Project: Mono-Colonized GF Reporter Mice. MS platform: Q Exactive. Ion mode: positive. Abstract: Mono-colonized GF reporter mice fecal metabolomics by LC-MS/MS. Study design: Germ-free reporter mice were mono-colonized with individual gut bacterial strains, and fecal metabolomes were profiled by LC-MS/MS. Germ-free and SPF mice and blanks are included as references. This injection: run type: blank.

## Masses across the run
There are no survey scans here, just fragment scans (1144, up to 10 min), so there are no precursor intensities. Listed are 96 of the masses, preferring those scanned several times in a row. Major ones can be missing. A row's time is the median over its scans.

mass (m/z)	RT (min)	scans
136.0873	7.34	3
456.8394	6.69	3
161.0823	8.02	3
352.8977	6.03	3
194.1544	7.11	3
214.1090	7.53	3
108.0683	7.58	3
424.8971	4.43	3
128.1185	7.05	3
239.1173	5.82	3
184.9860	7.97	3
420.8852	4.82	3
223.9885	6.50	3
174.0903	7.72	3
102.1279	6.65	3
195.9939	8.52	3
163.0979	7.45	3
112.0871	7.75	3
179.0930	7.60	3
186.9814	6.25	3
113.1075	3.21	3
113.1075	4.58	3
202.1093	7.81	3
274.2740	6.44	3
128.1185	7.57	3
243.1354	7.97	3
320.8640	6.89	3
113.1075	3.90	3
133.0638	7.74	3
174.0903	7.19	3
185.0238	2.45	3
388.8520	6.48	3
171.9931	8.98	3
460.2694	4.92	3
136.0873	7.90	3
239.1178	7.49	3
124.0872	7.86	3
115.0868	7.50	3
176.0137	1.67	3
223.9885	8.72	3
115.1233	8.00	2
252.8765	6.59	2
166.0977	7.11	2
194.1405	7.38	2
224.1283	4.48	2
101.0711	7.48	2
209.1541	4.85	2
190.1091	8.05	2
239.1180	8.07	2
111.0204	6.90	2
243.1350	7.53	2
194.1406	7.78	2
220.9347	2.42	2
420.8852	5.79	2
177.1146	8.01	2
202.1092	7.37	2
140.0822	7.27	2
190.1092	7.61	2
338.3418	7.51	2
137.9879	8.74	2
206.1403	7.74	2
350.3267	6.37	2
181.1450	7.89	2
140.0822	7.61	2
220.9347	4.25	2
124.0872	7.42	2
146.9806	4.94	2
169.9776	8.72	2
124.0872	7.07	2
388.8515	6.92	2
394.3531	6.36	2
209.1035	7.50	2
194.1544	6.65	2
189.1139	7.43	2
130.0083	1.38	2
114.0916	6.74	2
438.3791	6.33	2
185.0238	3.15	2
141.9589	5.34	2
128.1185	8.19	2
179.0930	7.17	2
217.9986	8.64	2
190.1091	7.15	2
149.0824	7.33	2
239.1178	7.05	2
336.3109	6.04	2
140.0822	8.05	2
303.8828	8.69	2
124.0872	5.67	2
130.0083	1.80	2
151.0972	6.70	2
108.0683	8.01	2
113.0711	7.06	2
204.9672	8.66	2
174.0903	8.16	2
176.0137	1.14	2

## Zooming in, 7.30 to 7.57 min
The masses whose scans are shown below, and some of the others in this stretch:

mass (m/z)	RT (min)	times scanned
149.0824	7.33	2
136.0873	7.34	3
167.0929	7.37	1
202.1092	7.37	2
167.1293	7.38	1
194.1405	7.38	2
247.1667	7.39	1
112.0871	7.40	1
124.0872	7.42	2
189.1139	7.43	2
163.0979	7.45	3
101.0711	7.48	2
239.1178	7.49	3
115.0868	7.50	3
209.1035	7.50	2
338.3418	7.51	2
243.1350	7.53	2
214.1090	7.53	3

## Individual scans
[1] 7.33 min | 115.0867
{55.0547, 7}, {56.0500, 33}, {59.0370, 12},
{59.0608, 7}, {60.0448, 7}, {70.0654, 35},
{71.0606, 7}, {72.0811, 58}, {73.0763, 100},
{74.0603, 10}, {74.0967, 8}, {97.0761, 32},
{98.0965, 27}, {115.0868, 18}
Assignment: C5H11N2O+; most likely C5H10N2O as [M+H]+. No structure assigned.
Peak formulas, by exact mass:
- 55.0547 C4H7+ loss of CH4N2O
- 56.0500 C3H6N+ loss of C2H5NO
- 59.0608 C2H7N2+ loss of C3H4O
- 60.0448 C2H6NO+ loss of C3H5N
- 70.0654 C4H8N+ loss of CH3NO
- 71.0606 C3H7N2+ loss of C2H4O
- 72.0811 C4H10N+ loss of HNCO
- 73.0763 C3H9N2+ loss of C2H2O
- 74.0603 C3H8NO+ loss of C2H3N
- 97.0761 C5H9N2+ loss of H2O
- 115.0868 precursor

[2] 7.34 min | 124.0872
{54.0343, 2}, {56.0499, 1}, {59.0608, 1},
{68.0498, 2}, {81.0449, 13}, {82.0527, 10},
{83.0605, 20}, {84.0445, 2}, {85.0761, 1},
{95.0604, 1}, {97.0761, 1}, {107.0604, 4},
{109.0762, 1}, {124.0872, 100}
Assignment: Ion formula C6H10N3+; adduct and structure open.
Peak formulas, by exact mass:
- 54.0343 C3H4N+ loss of C3H6N2
- 56.0499 C3H6N+ loss of C3H4N2
- 59.0608 C2H7N2+ loss of C4H3N
- 68.0498 C4H6N+ loss of C2H4N2
- 81.0449 C4H5N2+ loss of C2H5N
- 83.0605 C4H7N2+ loss of C2H3N
- 85.0761 C4H9N2+ loss of C2HN
- 95.0604 C5H7N2+ loss of CH3N
- 97.0761 C5H9N2+ loss of HCN
- 107.0604 C6H7N2+ loss of NH3
- 124.0872 precursor

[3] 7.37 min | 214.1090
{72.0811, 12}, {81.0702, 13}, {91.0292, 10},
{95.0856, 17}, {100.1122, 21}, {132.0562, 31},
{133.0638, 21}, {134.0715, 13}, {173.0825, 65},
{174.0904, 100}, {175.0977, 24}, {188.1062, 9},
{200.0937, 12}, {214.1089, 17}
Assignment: Tentative composition C11H12N5+.
Peak formulas, by exact mass:
- 81.0702 C6H9+
- 91.0292 C5H3N2+
- 132.0562 C7H6N3+ loss of C4H6N2
- 133.0638 C7H7N3+•
- 134.0715 C7H8N3+ loss of C4H4N2
- 173.0825 C9H9N4+ loss of C2H3N
- 174.0904 C9H10N4+•
- 175.0977 C9H11N4+ loss of C2HN
- 200.0937 C10H10N5+ loss of CH2
- 214.1089 precursor

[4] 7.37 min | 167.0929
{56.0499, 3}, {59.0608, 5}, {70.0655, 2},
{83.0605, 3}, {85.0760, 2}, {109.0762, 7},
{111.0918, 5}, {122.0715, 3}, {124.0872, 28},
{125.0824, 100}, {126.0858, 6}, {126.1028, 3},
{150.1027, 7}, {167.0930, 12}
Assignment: C7H11N4O+; most likely C7H10N4O as [M+H]+. No structure assigned. Likely class: Organonitrogen compounds.
Structure candidates for C7H10N4O [M+H]+, most likely first:
- CC(=O)Nc1nc(C)nc(C)n1 (in silico), p=6%
- CC(=O)Nc1nnc(C)c(C)n1 (in silico), p=5%
- N-[6-(methylamino)pyrimidin-4-yl]acetamide, CNc1cc(NC(C)=O)ncn1, p=4%
- none of these, p=85%
Peak formulas, by exact mass:
- 59.0608 C2H7N2+
- 109.0762 C6H9N2+ loss of CH2N2O
- 111.0918 C6H11N2+ loss of CN2O
- 124.0872 C6H10N3+ loss of HNCO
- 125.0824 C5H9N4+ loss of C2H2O
- 167.0930 precursor

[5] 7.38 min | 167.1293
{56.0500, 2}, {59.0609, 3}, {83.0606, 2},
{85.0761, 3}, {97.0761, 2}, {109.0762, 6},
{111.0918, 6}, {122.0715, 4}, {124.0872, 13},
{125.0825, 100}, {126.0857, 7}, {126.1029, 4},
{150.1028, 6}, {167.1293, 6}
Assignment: C8H15N4+; most likely C8H14N4 as [M+H]+. No structure assigned.
Peak formulas, by exact mass:
- 109.0762 C6H9N2+ loss of C2H6N2
- 111.0918 C6H11N2+ loss of C2H4N2
- 124.0872 C6H10N3+ loss of C2H5N
- 125.0825 C5H9N4+ loss of C3H6
- 150.1028 C8H12N3+ loss of NH3
- 167.1293 precursor

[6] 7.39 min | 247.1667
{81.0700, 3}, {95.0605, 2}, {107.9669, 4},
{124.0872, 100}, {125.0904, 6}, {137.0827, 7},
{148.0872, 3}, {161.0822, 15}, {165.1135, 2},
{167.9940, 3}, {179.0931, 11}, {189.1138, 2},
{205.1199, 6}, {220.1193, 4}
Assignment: Ion formula C12H19N6+; adduct and structure open.
Peak formulas, by exact mass:
- 124.0872 C6H10N3+
- 137.0827 C6H9N4+
- 161.0822 C8H9N4+ loss of C4H10N2
- 205.1199 C9H13N6+ loss of C3H6

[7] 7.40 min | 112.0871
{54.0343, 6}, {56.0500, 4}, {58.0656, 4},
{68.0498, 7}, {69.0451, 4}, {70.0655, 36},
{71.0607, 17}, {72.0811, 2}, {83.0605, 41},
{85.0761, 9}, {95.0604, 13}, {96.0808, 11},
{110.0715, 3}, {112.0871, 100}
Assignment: Ion formula C5H10N3+; adduct and structure open.
Peak formulas, by exact mass:
- 54.0343 C3H4N+ loss of C2H6N2
- 56.0500 C3H6N+ loss of C2H4N2
- 58.0656 C3H8N+ loss of C2H2N2
- 68.0498 C4H6N+ loss of CH4N2
- 69.0451 C3H5N2+ loss of C2H5N
- 70.0655 C4H8N+ loss of CH2N2
- 71.0607 C3H7N2+ loss of C2H3N
- 72.0811 C4H10N+ loss of CN2
- 83.0605 C4H7N2+ loss of CH3N
- 85.0761 C4H9N2+ loss of HCN
- 95.0604 C5H7N2+ loss of NH3
- 112.0871 precursor

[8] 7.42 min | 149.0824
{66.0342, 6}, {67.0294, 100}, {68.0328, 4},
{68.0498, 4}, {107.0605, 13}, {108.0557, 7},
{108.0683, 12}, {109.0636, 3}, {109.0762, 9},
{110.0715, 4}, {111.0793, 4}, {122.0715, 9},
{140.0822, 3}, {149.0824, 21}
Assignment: Ion formula C7H9N4+; adduct and structure open.
Peak formulas, by exact mass:
- 66.0342 C4H4N+ loss of C3H5N3
- 67.0294 C3H3N2+ loss of C4H6N2
- 107.0605 C6H7N2+ loss of CH2N2
- 108.0557 C5H6N3+ loss of C2H3N
- 108.0683 C6H8N2+•
- 109.0762 C6H9N2+ loss of CN2
- 122.0715 C6H8N3+ loss of HCN
- 149.0824 precursor

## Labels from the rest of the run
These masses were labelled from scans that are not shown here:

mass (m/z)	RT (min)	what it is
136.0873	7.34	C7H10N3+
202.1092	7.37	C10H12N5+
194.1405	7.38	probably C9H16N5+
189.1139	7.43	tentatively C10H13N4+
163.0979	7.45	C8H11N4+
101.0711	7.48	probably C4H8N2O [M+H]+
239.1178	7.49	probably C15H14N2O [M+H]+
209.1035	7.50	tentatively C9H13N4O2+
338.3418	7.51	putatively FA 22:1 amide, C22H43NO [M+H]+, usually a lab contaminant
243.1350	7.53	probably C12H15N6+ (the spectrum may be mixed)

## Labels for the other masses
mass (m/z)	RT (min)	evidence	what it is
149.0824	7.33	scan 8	C7H9N4+
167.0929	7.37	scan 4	probably C7H10N4O [M+H]+
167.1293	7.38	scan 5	probably C8H14N4 [M+H]+
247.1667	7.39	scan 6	C12H19N6+
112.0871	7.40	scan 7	C5H10N3+
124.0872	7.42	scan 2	C6H10N3+
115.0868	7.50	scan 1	probably C5H10N2O [M+H]+
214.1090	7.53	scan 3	tentatively C11H12N5+